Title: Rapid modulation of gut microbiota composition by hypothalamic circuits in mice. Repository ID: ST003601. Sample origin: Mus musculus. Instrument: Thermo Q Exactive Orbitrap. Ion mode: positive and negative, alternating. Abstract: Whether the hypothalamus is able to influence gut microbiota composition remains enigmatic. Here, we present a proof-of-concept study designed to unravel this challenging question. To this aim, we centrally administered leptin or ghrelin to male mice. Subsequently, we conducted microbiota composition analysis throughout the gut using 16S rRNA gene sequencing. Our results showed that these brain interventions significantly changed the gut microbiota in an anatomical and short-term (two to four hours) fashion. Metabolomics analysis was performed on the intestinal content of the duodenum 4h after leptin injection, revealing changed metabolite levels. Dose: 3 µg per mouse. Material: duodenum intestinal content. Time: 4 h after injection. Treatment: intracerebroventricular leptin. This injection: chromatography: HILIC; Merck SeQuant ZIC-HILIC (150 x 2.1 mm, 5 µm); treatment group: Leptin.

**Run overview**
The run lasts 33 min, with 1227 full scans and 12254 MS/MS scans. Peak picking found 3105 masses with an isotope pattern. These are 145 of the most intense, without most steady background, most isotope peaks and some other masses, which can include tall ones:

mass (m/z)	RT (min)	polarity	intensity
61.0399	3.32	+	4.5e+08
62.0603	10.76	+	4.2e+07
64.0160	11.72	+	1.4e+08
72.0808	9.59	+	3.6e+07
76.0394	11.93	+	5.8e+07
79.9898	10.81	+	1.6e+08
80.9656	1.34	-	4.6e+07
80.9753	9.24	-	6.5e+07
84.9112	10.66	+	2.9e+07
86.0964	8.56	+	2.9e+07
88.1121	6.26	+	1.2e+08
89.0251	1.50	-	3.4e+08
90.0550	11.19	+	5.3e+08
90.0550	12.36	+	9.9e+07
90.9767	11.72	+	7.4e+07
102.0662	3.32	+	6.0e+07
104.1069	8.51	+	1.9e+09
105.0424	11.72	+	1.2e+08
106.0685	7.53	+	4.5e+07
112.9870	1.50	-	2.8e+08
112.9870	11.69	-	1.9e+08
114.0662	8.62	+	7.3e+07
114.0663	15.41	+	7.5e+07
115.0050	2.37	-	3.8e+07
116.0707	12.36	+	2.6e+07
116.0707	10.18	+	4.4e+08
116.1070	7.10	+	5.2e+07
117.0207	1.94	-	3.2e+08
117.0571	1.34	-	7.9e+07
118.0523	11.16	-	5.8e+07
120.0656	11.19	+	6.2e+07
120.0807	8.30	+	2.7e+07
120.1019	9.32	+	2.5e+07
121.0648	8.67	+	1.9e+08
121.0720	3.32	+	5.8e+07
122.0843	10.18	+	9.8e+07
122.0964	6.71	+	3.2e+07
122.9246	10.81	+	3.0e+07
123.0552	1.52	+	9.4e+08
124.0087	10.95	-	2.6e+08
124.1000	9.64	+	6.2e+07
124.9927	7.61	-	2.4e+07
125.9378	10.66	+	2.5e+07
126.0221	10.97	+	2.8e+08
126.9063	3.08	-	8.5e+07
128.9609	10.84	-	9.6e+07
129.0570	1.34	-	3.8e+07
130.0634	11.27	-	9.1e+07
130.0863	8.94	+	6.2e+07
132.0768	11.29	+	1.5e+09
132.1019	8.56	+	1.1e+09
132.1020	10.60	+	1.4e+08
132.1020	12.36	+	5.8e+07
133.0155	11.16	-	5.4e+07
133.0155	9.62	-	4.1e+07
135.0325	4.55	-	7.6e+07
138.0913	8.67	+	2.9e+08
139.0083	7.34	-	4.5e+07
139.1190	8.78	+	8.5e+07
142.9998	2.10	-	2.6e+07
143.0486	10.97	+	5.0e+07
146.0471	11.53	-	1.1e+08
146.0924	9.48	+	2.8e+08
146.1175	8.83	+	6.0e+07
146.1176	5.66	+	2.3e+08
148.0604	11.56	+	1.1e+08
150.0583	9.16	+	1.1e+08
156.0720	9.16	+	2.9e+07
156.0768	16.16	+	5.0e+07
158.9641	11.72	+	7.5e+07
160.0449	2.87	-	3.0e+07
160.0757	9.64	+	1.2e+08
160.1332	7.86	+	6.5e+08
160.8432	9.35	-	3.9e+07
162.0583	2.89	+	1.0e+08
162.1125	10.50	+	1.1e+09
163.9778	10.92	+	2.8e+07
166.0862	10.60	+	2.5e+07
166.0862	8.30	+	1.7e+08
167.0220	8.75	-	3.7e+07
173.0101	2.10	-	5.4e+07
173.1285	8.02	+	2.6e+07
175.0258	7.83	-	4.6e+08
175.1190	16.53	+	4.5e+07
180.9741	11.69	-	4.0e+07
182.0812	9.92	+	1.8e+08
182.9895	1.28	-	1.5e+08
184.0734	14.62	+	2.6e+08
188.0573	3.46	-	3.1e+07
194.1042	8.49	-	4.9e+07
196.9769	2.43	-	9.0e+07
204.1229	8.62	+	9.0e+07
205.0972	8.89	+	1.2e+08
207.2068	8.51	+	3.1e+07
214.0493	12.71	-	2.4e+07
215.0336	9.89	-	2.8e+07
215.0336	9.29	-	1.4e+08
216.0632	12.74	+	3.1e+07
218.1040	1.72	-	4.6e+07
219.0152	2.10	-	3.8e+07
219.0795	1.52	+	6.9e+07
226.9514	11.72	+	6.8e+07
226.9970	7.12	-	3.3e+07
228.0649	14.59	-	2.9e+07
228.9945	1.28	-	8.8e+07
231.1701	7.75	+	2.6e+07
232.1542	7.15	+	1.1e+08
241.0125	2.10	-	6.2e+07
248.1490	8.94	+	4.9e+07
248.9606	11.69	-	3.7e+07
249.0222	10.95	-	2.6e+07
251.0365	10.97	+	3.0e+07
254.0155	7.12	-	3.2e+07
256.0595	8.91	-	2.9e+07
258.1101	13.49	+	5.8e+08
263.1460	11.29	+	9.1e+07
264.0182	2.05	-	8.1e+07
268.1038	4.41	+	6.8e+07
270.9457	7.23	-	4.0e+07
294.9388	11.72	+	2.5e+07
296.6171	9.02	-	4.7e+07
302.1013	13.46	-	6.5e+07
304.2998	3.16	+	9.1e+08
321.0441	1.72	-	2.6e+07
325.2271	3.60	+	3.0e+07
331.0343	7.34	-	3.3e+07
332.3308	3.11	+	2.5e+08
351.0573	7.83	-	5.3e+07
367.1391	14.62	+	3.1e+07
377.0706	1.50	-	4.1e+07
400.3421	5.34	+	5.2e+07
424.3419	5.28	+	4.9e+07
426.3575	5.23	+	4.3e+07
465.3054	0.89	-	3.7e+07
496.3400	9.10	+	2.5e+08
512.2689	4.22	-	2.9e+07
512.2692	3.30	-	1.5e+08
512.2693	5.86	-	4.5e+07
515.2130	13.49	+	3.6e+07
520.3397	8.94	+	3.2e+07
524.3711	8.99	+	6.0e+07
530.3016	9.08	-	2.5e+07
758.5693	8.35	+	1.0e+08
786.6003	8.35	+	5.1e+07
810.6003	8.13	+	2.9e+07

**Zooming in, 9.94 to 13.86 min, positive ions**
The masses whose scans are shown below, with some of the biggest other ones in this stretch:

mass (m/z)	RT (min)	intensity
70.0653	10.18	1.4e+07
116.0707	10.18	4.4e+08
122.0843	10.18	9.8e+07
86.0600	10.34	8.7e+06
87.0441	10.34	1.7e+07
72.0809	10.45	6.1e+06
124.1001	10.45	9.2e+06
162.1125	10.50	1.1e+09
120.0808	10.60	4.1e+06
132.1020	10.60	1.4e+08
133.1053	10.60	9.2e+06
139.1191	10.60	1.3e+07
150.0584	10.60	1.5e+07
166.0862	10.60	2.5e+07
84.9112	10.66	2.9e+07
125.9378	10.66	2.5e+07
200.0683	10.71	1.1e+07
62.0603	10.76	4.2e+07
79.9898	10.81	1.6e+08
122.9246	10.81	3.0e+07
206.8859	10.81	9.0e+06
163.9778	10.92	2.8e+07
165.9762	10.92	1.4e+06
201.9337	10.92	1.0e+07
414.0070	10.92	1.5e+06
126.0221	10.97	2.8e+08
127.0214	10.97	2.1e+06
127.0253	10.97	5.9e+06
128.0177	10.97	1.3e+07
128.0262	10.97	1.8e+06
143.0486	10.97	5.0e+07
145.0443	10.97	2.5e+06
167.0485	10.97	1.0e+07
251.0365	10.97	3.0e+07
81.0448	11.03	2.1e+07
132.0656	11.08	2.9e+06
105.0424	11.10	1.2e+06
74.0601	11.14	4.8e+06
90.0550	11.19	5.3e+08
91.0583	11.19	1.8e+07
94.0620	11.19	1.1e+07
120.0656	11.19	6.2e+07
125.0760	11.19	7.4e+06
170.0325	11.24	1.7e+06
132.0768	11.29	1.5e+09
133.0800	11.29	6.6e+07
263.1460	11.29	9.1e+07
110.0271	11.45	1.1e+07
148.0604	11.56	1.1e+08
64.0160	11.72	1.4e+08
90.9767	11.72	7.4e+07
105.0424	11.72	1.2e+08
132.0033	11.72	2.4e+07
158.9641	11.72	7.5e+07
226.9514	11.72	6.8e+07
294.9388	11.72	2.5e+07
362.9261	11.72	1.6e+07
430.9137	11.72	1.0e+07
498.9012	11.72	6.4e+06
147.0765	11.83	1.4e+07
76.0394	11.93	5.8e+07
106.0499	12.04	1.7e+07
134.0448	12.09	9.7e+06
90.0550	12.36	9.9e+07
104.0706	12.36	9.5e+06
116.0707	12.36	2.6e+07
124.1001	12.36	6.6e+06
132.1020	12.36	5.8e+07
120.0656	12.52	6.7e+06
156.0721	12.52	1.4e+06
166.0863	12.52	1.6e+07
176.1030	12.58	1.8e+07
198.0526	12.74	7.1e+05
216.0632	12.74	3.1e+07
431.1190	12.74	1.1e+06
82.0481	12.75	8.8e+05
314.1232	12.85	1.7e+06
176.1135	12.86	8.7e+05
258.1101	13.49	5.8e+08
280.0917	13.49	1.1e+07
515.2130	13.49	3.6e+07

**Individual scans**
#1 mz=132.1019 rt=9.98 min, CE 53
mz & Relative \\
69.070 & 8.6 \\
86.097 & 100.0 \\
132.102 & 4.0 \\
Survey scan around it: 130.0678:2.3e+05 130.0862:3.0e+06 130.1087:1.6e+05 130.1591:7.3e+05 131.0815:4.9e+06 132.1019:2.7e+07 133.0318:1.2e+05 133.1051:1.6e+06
Tentatively Isoleucine, CCC(C)C(N)C(=O)O or a related isomer (C6H13NO2, [M+H]+). Class: Carboxylic acids and derivatives.
Assigned peaks: 69.070 = C5H9+ loss of CH5NO2; 86.097 = C5H12N+ loss of CH2O2; 132.102 = precursor
Possible structures for C6H13NO2 [M+H]+ (probability): Isoleucine, CCC(C)C(N)C(=O)O: 0.26; Leucine, CC(C)CC(N)C(=O)O: 0.09; Norleucine, CCCCC(N)C(=O)O: 0.03; none of these: 0.62

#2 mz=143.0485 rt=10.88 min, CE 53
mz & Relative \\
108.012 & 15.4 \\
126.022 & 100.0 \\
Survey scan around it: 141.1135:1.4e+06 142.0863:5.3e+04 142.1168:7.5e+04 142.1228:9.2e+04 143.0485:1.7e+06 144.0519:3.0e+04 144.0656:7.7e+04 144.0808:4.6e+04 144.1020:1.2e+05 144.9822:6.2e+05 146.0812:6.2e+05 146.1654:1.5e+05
Likely Taurine, NCCS(=O)(=O)O (C2H7NO3S, [M+NH4]+).
Assigned peaks: 108.012 = C2H6NO2S+ loss of H2O + NH3; 126.022 = C2H8NO3S+ loss of NH3
Possible structures for C2H7NO3S [M+NH4]+ (probability): Taurine, NCCS(=O)(=O)O: 0.78; none of these: 0.22

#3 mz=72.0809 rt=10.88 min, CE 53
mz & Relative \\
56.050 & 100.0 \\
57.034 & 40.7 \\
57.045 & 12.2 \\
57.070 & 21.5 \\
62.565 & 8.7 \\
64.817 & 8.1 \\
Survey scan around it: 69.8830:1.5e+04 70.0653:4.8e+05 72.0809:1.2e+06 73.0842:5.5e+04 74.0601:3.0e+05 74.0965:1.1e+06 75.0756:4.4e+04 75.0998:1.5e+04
Likely formula C4H9N ([M+H]+, ion C4H10N+).
Assigned peaks: 56.050 = C3H6N+ loss of CH4

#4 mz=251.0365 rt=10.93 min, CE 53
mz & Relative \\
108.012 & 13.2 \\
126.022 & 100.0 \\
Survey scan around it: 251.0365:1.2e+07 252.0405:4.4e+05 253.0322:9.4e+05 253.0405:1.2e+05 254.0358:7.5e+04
Comes out with scan 2, and the two masses fit one molecule, C2H7NO3S, as [M+NH4]+ there and [2M+H]+ here. That would make the ion C4H15N2O6S2+.
Assigned peaks: 108.012 = C2H6NO2S+; 126.022 = C2H8NO3S+

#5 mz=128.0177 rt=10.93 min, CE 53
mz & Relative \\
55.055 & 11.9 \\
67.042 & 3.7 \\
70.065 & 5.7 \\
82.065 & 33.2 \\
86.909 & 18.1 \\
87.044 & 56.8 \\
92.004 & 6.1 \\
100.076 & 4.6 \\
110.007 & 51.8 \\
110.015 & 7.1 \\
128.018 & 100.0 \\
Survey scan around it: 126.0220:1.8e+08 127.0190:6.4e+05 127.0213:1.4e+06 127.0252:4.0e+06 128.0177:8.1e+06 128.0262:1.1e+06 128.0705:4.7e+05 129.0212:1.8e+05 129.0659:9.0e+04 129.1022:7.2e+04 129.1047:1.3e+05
Neutral losses: H2O to 110.007.

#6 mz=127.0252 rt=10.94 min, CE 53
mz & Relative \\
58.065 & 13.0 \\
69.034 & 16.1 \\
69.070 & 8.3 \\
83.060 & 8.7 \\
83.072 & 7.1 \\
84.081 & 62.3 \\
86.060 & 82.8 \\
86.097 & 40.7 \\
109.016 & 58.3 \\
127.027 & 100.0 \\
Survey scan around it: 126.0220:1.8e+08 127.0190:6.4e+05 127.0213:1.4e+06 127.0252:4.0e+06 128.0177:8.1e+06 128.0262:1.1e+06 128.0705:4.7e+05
Ion formula C2H8NO3S+; adduct and structure open. What was isolated is the M+1 isotope of that ion.

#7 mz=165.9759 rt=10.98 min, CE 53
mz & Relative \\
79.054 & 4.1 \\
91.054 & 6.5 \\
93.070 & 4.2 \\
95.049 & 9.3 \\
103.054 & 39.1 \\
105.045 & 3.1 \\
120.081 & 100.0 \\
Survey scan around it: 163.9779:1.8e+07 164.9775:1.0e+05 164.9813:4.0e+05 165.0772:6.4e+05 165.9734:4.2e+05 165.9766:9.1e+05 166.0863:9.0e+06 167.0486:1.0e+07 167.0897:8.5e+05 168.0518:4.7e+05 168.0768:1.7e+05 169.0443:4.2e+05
Not annotated. The spectrum may be mixed.

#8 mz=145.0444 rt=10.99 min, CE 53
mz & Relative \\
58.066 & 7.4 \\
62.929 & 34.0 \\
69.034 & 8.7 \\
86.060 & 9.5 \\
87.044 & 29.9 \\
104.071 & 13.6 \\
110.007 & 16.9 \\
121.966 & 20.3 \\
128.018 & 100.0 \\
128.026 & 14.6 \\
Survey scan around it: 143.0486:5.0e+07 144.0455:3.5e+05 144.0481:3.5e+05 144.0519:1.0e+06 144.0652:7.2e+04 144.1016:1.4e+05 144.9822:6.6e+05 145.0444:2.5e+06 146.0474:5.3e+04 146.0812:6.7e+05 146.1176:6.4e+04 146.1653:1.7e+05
Neutral losses: NH3 to 128.018, H2O + NH3 to 110.007. Small ions: 86.060 C4H8NO+, 69.034 C4H5O+, 58.066 C3H8N+.

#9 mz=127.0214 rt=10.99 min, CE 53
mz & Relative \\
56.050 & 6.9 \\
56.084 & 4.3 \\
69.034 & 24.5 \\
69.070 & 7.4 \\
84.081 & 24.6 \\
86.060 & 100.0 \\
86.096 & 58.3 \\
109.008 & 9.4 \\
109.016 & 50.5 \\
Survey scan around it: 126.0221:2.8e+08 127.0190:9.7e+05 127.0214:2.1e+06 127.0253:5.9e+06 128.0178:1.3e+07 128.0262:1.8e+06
Small ions: 69.034 C4H5O+. The spectrum may be mixed.

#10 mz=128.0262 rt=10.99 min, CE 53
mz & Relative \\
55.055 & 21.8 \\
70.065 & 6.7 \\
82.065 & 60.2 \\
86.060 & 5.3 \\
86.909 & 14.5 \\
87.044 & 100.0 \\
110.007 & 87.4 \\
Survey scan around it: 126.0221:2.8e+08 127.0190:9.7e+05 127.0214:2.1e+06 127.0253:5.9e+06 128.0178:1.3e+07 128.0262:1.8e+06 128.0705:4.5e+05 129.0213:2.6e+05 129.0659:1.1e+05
No confident match or formula. The spectrum may be mixed.

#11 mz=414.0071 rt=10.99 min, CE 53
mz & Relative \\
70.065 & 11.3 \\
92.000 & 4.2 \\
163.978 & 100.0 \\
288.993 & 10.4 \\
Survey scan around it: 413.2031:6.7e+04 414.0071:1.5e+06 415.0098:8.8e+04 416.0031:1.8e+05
Small ions: 70.065 C4H8N+. Tentative formulas, best first: C14H14N3O6P2S+, score 0.09.

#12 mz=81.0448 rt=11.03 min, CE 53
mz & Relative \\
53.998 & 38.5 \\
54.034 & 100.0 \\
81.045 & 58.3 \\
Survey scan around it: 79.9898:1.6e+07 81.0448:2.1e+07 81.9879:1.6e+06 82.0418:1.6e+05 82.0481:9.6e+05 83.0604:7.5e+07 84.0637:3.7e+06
Likely formula C4H4N2 ([M+H]+, ion C4H5N2+).
Assigned peaks: 54.034 = C3H4N+ loss of HCN; 81.045 = precursor
Possible structures (probability): Pyrimidine, c1cncnc1 as [M+H]+: 0.34; 1H-imidazol-5-ylmethanol, OCc1cnc[nH]1 as [M+H-H2O]+: 0.07; Pyrazine, c1cnccn1 as [M+H]+: 0.03; none of these: 0.56

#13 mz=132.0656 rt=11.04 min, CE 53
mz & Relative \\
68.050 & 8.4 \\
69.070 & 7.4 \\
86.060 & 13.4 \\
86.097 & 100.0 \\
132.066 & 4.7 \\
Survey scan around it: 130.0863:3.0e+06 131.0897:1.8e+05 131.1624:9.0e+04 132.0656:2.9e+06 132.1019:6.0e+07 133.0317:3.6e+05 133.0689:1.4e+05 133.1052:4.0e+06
Ion formula C5H10NO3+; adduct and structure open. Some main peaks are unassigned, so the spectrum may be mixed. The spectrum may be mixed.

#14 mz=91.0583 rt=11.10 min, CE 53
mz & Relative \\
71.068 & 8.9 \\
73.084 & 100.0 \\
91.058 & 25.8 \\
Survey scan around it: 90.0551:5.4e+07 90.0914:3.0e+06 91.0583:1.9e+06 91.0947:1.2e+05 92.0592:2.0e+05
Ion formula C3H8NO2+; adduct and structure open. What was isolated is the M+1 isotope of that ion.

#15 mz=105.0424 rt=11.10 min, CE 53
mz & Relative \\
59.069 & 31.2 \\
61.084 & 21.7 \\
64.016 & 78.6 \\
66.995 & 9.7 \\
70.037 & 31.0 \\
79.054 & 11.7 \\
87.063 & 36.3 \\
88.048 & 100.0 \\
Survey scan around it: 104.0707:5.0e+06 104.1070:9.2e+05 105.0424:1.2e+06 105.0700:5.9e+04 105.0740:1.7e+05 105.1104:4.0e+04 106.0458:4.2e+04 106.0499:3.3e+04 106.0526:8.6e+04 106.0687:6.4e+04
Ion formula probably C4H6N2Na+. Another ion of the same compound would help confirm this. Some main peaks are unassigned, so the spectrum may be mixed.

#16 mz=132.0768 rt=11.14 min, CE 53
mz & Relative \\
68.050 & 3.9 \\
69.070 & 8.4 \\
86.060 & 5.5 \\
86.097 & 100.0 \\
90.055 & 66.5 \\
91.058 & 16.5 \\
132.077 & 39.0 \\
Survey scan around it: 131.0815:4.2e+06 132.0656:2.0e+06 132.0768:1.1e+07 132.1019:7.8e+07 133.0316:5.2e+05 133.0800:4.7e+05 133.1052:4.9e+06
Likely Creatine, CN(CC(=O)O)C(=N)N (C4H9N3O2, [M+H]+). Some main peaks are unassigned, so the spectrum may be mixed. The spectrum may be mixed.

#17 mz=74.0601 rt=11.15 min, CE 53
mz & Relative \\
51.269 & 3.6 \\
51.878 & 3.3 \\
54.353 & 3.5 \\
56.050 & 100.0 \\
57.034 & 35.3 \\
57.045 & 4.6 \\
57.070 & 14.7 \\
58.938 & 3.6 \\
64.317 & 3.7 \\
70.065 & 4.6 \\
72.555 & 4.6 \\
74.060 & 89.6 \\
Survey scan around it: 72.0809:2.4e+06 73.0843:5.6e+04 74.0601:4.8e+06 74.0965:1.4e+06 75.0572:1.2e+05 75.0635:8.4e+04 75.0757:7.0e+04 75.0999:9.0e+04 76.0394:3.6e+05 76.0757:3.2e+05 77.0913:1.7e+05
Likely formula C3H7NO ([M+H]+, ion C3H8NO+).
Assigned peaks: 56.050 = C3H6N+ loss of H2O; 57.034 = C3H5O+ loss of NH3; 74.060 = precursor
Possible structures for C3H7NO [M+H]+ (probability): Aminoacetone, CC(=O)CN: 0.25; Propanamide, CCC(N)=O: 0.04; 3-Aminopropanal, NCCC=O: 0.03; none of these: 0.68

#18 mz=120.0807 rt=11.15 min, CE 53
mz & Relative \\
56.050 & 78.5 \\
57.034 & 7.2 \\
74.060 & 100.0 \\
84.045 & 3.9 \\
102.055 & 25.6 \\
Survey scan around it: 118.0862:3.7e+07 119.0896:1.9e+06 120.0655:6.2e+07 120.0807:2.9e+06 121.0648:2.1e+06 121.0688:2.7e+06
Ion formula C8H10N+; adduct and structure open. Possibly formed in the source. Some main peaks are unassigned, so the spectrum may be mixed. The spectrum may be mixed.

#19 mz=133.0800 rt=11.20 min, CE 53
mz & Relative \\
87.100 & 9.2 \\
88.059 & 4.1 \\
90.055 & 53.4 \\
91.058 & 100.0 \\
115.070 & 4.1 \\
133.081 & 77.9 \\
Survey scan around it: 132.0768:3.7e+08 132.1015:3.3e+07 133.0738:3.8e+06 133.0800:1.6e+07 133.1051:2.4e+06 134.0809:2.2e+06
Ion formula C4H10N3O2+; adduct and structure open. What was isolated is the M+1 isotope of that ion.

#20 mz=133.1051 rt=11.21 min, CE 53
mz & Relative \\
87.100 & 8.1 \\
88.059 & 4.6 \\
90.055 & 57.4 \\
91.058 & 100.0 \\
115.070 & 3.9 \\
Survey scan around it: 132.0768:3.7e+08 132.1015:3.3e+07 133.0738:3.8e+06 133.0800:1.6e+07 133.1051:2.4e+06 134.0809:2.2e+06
Ion formula C6H14NO2+; adduct and structure open. What was isolated is the M+1 isotope of that ion. The spectrum may be mixed.

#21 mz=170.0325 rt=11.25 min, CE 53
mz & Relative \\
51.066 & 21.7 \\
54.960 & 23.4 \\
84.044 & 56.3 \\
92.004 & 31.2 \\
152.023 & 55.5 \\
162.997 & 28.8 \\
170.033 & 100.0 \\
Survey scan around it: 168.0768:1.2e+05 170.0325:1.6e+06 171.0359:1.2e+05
Elutes with scan 16, and the two masses fit one molecule, C4H9N3O2, as [M+H]+ there and [M+K]+ here. Tentatively Creatine, CN(CC(=O)O)C(=N)N (C4H9N3O2, [M+K]+). Class: Carboxylic acids and derivatives. Another ion of the same compound would help confirm this.
Assigned peaks: 84.044 = C4H6NO+ loss of H3KN2O; 152.023 = C4H7KN3O+ loss of H2O; 170.033 = precursor

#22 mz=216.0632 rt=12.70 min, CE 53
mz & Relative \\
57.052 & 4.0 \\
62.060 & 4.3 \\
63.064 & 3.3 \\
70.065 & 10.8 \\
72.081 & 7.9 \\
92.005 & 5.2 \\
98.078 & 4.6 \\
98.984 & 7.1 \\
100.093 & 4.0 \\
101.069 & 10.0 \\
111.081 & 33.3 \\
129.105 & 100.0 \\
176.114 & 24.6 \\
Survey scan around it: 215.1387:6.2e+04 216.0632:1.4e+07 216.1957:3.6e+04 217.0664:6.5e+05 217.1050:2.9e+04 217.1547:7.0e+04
Ion formula probably C5H15NO6P+. Some main peaks are unassigned, so the spectrum may be mixed.

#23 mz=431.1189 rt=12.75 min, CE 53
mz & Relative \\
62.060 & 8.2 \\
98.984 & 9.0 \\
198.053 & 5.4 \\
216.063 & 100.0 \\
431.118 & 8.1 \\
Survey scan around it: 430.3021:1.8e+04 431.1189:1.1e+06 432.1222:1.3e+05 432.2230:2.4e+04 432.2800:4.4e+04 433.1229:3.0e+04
Ion formula probably C10H29N2O12P2+.
Assigned peaks: 62.060 = C2H8NO+; 98.984 = H4O4P+; 198.053 = C5H13NO5P+; 216.063 = C5H15NO6P+; 431.118 = precursor

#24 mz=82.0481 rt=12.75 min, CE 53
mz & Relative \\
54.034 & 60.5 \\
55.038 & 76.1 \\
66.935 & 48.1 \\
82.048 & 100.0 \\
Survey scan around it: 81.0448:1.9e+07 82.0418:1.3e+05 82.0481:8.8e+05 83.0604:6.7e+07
Ion formula C4H5N2+; adduct and structure open. What was isolated is the M+1 isotope of that ion.

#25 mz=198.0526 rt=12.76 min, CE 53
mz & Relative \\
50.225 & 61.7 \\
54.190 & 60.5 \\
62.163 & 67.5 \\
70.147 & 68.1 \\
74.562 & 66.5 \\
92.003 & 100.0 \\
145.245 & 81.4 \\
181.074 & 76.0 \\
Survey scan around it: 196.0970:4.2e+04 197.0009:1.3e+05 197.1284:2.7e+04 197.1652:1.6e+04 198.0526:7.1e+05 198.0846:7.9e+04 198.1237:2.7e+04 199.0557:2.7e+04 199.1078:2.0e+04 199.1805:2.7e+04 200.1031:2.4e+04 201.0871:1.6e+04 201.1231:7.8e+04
Ion formula probably C5H13NO5P+. Another ion of the same compound would help confirm this. Some main peaks are unassigned, so the spectrum may be mixed.

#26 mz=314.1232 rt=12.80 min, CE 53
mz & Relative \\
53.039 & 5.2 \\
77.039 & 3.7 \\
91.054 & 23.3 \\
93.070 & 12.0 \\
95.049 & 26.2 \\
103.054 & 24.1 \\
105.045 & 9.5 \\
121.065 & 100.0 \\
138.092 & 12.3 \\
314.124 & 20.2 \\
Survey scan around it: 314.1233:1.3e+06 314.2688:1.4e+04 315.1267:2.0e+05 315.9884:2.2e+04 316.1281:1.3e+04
[M+H]+ of C14H19NO7; probably Tyramine glucuronide, NCCc1ccc(OC2OC(C(=O)O)C(O)C(O)C2O)cc1 or a near isomer.
Assigned peaks: 53.039 = C4H5+; 91.054 = C7H7+; 93.070 = C7H9+; 95.049 = C6H7O+; 103.054 = C8H7+; 121.065 = C8H9O+; 138.092 = C8H12NO+; 314.124 = precursor
Possible structures for C14H19NO7 [M+H]+ (probability): Tyramine glucuronide, NCCc1ccc(OC2OC(C(=O)O)C(O)C(O)C2O)cc1: 0.26; none of these: 0.74

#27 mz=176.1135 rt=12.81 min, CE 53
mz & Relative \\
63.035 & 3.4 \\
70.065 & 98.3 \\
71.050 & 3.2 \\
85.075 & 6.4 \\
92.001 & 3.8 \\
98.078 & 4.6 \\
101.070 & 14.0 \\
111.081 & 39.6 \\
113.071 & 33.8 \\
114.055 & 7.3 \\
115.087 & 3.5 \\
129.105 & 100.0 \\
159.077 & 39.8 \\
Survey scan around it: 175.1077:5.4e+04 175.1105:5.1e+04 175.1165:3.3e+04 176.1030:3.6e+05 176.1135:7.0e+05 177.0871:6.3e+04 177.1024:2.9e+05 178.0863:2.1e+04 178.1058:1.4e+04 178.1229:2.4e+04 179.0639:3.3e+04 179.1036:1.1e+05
No confident match or formula.

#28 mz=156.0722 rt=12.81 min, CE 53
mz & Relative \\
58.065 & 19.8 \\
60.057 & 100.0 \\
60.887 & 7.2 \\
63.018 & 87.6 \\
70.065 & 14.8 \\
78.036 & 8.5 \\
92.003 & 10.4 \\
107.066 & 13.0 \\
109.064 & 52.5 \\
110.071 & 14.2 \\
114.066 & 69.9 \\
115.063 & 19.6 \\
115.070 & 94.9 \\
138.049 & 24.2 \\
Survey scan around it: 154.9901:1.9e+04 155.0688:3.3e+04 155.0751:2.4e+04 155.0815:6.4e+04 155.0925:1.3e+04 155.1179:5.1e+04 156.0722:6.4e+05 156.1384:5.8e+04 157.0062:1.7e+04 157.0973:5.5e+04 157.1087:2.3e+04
Unknown.

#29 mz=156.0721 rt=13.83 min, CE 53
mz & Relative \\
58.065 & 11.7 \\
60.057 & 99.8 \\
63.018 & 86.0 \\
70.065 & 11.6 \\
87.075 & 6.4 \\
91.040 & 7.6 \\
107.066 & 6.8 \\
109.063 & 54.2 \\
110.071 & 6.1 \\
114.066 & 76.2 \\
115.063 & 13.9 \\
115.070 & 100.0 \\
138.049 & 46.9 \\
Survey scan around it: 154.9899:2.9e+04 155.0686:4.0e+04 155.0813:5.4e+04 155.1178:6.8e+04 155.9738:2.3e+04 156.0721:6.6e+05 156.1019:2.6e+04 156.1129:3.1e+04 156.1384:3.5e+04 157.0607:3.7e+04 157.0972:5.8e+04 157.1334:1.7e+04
No confident match or formula.

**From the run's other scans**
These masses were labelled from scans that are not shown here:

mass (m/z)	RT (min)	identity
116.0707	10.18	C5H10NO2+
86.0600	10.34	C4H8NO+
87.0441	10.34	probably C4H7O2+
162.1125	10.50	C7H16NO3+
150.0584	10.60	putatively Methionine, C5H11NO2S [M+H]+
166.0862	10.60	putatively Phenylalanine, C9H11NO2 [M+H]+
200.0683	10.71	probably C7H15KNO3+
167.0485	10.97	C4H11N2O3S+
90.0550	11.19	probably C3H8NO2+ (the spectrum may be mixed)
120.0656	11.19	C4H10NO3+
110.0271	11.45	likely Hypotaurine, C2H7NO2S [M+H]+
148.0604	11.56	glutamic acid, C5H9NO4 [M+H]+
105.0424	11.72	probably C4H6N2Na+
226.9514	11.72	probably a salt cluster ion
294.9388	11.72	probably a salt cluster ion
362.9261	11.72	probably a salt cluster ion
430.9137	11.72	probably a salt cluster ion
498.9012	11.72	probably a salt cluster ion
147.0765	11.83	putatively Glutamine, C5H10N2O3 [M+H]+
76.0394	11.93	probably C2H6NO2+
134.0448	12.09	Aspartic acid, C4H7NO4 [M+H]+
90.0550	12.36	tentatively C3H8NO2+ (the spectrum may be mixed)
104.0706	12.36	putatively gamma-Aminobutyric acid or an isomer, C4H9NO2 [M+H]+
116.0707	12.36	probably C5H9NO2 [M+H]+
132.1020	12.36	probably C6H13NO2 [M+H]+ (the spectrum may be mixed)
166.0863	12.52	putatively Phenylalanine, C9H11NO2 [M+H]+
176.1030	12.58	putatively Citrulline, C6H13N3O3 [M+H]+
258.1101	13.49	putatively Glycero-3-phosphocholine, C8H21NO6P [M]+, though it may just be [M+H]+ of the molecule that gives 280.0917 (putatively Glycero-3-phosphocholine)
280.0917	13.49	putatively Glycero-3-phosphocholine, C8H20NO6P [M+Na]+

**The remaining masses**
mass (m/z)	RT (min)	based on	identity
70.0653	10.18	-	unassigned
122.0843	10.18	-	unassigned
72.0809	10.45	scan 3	probably C4H9N [M+H]+
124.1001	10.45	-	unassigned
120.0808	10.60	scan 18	probably C8H10N+ (the spectrum may be mixed)
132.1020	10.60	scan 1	tentatively Isoleucine or an isomer, C6H13NO2 [M+H]+
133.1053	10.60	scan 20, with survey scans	probably an isotope peak of 132.1020
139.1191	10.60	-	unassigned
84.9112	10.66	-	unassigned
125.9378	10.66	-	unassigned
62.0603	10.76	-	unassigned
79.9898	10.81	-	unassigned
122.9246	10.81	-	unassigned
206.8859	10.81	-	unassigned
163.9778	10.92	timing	probably [M+K]+ of the molecule that gives 143.0486 (likely Taurine)
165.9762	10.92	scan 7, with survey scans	probably an isotope peak of 163.9778
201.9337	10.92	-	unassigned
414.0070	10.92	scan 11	unassigned
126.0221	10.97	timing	probably [M+H]+ of the molecule that gives 143.0486 (likely Taurine)
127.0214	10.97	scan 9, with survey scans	probably an isotope peak of 126.0221
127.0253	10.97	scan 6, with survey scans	probably an isotope peak of 126.0221
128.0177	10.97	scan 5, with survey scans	probably an isotope peak of 126.0221
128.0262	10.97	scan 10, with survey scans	probably an isotope peak of 126.0221
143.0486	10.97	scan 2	likely Taurine, C2H7NO3S [M+NH4]+
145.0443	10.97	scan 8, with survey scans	probably an isotope peak of 143.0486
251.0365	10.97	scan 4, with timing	probably [2M+H]+ of the molecule that gives 143.0486 (likely Taurine)
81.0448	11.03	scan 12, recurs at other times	probably C4H4N2 [M+H]+ (perhaps background, or a peak's tail)
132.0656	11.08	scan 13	probably C5H10NO3+ (the spectrum may be mixed)
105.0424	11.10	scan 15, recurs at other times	tentatively C4H6N2Na+ (the spectrum may be mixed) (perhaps background, or a peak's tail)
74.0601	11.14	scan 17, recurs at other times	probably C3H7NO [M+H]+ (perhaps background, or a peak's tail)
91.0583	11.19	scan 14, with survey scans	probably an isotope peak of 90.0550
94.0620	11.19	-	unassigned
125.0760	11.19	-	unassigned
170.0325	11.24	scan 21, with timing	probably [M+K]+ of the molecule that gives 132.0768 (likely Creatine)
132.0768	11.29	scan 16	likely Creatine, C4H9N3O2 [M+H]+ (the spectrum may be mixed)
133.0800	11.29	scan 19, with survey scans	probably an isotope peak of 132.0768
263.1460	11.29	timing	probably [2M+H]+ of the molecule that gives 132.0768 (likely Creatine)
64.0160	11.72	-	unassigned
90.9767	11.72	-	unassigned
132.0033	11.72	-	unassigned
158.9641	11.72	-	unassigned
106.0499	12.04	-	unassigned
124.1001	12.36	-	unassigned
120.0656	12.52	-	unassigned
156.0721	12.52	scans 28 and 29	unassigned
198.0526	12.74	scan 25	tentatively C5H13NO5P+ (the spectrum may be mixed)
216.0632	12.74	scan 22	tentatively C5H15NO6P+ (the spectrum may be mixed)
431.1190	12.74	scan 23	tentatively C10H29N2O12P2+
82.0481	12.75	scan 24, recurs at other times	perhaps an isotope peak of C4H5N2+ (perhaps background, or a peak's tail)
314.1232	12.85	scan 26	likely Tyramine glucuronide or an isomer, C14H19NO7 [M+H]+
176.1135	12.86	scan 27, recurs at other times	unassigned (perhaps background, or a peak's tail)
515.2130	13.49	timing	probably [2M+H]+ of the molecule that gives 280.0917 (putatively Glycero-3-phosphocholine)

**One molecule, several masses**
- At 10.97 min, 4 masses probably come from one molecule, likely Taurine (C2H7NO3S): 143.0486 [M+NH4]+, 126.0221 [M+H]+, 163.9778 [M+K]+ and 251.0365 [2M+H]+.
- At 11.29 min, 3 masses probably come from one molecule, likely Creatine (C4H9N3O2): 132.0768 [M+H]+, 170.0325 [M+K]+ and 263.1460 [2M+H]+.
- At 13.49 min, 2 masses probably come from one molecule, putatively Glycero-3-phosphocholine (C8H20NO6P): 280.0917 [M+Na]+ and 515.2130 [2M+H]+.